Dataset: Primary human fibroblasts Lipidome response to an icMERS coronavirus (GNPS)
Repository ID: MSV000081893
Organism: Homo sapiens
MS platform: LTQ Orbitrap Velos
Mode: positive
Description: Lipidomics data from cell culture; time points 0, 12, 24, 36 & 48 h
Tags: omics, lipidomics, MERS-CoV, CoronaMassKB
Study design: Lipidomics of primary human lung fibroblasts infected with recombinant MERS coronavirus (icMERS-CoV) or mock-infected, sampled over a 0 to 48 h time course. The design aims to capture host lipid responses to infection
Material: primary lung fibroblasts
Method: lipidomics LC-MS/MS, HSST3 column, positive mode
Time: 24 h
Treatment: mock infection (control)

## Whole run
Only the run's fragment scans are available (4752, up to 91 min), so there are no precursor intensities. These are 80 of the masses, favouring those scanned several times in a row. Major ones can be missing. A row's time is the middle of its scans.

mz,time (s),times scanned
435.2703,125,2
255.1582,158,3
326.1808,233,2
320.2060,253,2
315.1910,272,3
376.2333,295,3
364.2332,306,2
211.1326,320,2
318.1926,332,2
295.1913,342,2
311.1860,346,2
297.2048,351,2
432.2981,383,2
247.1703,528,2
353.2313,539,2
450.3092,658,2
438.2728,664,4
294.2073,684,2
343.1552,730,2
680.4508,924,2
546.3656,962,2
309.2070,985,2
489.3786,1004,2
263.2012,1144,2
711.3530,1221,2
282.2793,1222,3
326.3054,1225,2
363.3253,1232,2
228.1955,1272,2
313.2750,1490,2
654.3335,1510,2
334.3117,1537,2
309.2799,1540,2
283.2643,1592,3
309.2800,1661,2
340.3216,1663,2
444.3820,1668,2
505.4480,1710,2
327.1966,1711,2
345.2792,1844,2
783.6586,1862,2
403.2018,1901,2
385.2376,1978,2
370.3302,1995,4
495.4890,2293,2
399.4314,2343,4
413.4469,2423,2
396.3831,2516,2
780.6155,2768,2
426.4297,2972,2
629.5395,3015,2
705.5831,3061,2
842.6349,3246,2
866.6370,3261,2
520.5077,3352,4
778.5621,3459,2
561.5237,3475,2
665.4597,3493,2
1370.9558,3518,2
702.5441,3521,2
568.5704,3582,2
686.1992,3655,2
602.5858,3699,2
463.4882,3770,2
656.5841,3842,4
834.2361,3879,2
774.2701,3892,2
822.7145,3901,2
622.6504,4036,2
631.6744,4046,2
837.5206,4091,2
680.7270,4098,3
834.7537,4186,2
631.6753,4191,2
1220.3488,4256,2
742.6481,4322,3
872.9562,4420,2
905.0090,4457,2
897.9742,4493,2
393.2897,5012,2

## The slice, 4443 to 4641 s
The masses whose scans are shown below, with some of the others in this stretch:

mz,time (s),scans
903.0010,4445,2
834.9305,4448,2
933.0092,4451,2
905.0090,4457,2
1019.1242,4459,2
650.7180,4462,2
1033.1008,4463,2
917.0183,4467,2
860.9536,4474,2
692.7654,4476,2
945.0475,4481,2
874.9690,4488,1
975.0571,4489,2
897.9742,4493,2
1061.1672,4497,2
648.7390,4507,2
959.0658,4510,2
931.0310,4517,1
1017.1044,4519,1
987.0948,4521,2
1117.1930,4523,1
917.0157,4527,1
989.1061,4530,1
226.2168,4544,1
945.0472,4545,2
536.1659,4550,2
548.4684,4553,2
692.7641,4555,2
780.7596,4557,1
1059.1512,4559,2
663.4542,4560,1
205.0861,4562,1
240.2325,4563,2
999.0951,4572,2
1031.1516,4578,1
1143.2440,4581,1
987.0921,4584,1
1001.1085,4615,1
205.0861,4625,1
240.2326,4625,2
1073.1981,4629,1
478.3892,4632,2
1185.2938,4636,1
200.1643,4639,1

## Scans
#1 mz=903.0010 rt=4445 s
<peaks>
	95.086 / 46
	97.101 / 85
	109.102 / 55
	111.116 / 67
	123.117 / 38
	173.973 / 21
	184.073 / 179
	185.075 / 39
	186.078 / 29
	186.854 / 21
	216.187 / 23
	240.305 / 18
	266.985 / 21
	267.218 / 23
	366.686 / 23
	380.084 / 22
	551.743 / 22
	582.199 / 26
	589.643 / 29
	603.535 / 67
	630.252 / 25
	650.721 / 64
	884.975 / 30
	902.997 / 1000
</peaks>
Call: Small ions: 123.117 C9H15+, 111.116 C8H15+, 109.102 C8H13+, 97.101 C7H13+, 95.086 C7H11+. No formula scored well. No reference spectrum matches.

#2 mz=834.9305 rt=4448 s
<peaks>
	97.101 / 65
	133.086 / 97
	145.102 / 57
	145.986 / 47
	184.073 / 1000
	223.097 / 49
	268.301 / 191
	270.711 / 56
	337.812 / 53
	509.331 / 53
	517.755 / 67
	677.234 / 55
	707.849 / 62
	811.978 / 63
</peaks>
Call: Small ions: 145.102 C11H13+, 97.101 C7H13+. No formula scored well. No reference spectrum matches.

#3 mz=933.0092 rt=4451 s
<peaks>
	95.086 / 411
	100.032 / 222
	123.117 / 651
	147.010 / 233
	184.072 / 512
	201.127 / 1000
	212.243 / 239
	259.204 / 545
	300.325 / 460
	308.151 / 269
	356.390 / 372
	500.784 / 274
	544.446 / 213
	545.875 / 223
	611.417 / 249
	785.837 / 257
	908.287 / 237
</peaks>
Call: Small ions: 123.117 C9H15+, 95.086 C7H11+. No formula scored well. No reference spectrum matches.

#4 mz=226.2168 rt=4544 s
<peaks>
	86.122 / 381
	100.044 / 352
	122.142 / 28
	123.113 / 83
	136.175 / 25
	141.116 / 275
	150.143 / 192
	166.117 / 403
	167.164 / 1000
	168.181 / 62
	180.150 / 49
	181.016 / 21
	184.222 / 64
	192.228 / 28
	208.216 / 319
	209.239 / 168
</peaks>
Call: Ion formula probably C14H28NO+. This scan alone may not settle the call. Much of the strong signal is not assigned to this ion.

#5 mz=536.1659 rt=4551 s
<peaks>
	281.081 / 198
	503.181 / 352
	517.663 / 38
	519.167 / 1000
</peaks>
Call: Likely siloxane background ion. This scan alone may not settle the call.

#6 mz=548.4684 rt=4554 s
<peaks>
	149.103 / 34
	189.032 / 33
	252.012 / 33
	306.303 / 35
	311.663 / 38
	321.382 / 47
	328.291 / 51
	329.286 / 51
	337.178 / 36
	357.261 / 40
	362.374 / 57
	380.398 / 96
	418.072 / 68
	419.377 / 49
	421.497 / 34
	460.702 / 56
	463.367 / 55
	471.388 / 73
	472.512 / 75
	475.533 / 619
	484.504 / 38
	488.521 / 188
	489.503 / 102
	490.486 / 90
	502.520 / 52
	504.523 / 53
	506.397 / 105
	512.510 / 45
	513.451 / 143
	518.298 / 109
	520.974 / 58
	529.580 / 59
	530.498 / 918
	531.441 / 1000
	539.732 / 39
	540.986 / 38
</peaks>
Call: Ion formula probably C34H62NO4+. This scan alone may not settle the call.

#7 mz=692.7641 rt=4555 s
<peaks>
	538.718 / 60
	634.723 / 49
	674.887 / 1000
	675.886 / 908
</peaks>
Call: Likely inorganic or metal-containing ion.

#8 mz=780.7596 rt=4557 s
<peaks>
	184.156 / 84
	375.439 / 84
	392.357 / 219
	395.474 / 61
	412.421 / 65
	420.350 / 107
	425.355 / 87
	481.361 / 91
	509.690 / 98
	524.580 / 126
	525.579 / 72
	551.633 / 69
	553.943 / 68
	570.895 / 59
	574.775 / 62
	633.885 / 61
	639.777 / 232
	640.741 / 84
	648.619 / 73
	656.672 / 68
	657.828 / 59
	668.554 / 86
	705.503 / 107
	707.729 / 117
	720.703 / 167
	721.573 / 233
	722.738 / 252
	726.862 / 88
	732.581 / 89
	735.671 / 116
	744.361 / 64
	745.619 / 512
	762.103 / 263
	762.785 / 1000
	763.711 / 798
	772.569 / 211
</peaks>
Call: Ion formula probably C53H98NO2+. Much of the strong signal is not assigned to this ion.

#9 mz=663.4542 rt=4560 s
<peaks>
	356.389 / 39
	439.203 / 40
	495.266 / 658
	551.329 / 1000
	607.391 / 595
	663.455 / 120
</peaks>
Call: [M+H]+ of C42H63O4P; probably Tris(2,4-di-tert-butylphenyl)phosphate, CC(C)(C)c1ccc(OP(=O)(Oc2ccc(C(C)(C)C)cc2C(C)(C)C)Oc2ccc(C(C)(C)C)cc2C(C)(C)C)c(C(C)(C)C)c1 or a near isomer. Likely class: Organic phosphoric acids and derivatives.
Annotated peaks:
663.455 = precursor
607.391 = C38H56O4P+ (loss of C4H8)
551.329 = C34H48O4P+ (loss of C8H16)
495.266 = C30H40O4P+ (loss of C12H24)
439.203 = C26H32O4P+
Structure candidates for C42H63O4P [M+H]+, most likely first:
Tris(2,4-di-tert-butylphenyl)phosphate, CC(C)(C)c1ccc(OP(=O)(Oc2ccc(C(C)(C)C)cc2C(C)(C)C)Oc2ccc(C(C)(C)C)cc2C(C)(C)C)c(C(C)(C)C)c1: 0.49
tris(3,5-ditert-butylphenyl) phosphate, CC(C)(C)c1cc(OP(=O)(Oc2cc(C(C)(C)C)cc(C(C)(C)C)c2)Oc2cc(C(C)(C)C)cc(C(C)(C)C)c2)cc(C(C)(C)C)c1: 0.04
something else: 0.47

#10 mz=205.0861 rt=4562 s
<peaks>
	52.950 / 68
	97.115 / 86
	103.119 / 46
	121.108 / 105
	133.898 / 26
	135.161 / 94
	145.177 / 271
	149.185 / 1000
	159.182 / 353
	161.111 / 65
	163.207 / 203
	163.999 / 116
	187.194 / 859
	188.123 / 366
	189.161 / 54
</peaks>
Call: The ion is C12H13O3+. This scan alone may not settle the call. Much of the strong signal is not assigned to this ion.

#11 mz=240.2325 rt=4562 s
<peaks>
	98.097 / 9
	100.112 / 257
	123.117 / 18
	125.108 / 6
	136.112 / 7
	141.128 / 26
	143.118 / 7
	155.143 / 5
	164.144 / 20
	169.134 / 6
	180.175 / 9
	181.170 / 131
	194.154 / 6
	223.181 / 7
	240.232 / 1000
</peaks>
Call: Ion formula probably C15H30NO+.
Annotated peaks:
240.232 = precursor
141.128 = C9H17O+ (loss of C6H13N)
123.117 = C9H15+ (loss of C6H15NO)
100.112 = C6H14N+ (loss of C9H16O)

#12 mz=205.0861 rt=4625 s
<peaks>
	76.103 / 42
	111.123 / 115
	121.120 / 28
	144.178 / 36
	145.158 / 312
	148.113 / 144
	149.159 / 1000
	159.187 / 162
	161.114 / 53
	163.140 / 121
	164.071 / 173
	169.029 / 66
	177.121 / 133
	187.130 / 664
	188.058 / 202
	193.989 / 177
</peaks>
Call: Ion formula probably C12H13O3+. This scan alone may not settle the call. Much of the strong signal is not assigned to this ion.

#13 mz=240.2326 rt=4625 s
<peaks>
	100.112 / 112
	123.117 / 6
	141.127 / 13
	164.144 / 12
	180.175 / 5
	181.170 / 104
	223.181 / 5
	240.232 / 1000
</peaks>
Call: Ion formula probably C15H30NO+.
Annotated peaks:
240.232 = precursor
180.175 = C12H22N+ (loss of C3H8O)
141.127 = C9H17O+ (loss of C6H13N)
123.117 = C9H15+ (loss of C6H15NO)
100.112 = C6H14N+ (loss of C9H16O)

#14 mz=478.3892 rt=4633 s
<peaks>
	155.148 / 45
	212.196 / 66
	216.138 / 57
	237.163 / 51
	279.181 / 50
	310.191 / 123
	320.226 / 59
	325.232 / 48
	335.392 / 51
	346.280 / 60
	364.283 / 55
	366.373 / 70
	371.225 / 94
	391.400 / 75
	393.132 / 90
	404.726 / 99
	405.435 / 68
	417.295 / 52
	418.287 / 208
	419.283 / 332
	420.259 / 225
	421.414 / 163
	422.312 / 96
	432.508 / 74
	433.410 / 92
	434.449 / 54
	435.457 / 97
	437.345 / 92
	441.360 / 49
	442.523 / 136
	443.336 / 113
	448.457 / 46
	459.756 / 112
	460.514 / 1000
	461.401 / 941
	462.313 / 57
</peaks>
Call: Ion formula probably C29H52NO4+. This scan alone may not settle the call. Much of the strong signal is not assigned to this ion.

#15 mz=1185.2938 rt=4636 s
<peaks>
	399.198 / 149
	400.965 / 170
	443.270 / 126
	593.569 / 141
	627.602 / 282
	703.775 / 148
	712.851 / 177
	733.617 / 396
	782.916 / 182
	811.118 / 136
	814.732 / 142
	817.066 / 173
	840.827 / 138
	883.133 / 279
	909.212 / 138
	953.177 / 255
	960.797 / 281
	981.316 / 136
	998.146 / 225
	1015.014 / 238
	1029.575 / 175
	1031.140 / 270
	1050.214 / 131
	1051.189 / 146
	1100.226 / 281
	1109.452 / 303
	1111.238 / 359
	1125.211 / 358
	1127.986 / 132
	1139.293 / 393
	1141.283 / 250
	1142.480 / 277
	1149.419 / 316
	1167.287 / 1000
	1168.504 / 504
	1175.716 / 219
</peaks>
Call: Mass differences fit H2O to 1167.287, CH2O2 to 1139.293. No formula scored well. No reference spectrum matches.

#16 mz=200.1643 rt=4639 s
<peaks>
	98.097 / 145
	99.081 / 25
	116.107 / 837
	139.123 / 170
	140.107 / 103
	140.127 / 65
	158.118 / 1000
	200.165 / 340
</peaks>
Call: C11H22NO2+; most likely C11H21NO2 as [M+H]+. No structure assigned.
Annotated peaks:
200.165 = precursor
158.118 = C8H16NO2+ (loss of C3H6)
140.107 = C8H14NO+ (loss of C3H8O)
116.107 = C6H14NO+ (loss of C5H8O)
98.097 = C6H12N+ (loss of C5H10O2)

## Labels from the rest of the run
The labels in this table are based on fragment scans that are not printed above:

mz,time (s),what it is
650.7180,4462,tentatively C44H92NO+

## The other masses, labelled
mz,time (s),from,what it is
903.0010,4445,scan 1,unassigned
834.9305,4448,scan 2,unassigned
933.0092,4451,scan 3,unassigned
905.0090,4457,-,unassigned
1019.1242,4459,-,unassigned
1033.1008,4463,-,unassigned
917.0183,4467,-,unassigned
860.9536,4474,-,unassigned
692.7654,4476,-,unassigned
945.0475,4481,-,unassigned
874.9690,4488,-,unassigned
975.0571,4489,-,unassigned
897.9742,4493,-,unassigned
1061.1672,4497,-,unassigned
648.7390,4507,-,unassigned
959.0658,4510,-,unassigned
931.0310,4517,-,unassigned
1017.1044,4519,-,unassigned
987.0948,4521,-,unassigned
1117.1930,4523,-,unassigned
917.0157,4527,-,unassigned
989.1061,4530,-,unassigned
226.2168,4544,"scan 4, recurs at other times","tentatively C14H28NO+ (the spectrum may be mixed) (perhaps background, or a peak's tail)"
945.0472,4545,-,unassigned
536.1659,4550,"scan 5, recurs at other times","probably a siloxane background ion (perhaps background, or a peak's tail)"
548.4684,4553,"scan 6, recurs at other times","tentatively C34H62NO4+ (perhaps background, or a peak's tail)"
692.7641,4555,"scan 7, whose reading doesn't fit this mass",unassigned
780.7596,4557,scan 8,tentatively C53H98NO2+ (the spectrum may be mixed)
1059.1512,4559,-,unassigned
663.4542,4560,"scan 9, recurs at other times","likely Tris(2,4-di-tert-butylphenyl)phosphate or an isomer, C42H63O4P [M+H]+, usually a lab contaminant (perhaps background, or a peak's tail)"
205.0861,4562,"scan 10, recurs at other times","probably C12H13O3+ (the spectrum may be mixed) (perhaps background, or a peak's tail)"
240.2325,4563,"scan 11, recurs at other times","tentatively C15H30NO+ (perhaps background, or a peak's tail)"
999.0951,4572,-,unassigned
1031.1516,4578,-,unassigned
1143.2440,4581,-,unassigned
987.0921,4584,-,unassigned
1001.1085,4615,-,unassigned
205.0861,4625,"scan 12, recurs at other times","tentatively C12H13O3+ (the spectrum may be mixed) (perhaps background, or a peak's tail)"
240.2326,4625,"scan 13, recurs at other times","tentatively C15H30NO+ (perhaps background, or a peak's tail)"
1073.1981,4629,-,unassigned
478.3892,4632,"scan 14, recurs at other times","tentatively C29H52NO4+ (the spectrum may be mixed) (perhaps background, or a peak's tail)"
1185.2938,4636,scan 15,unassigned
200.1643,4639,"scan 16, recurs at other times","probably C11H21NO2 [M+H]+ (perhaps background, or a peak's tail)"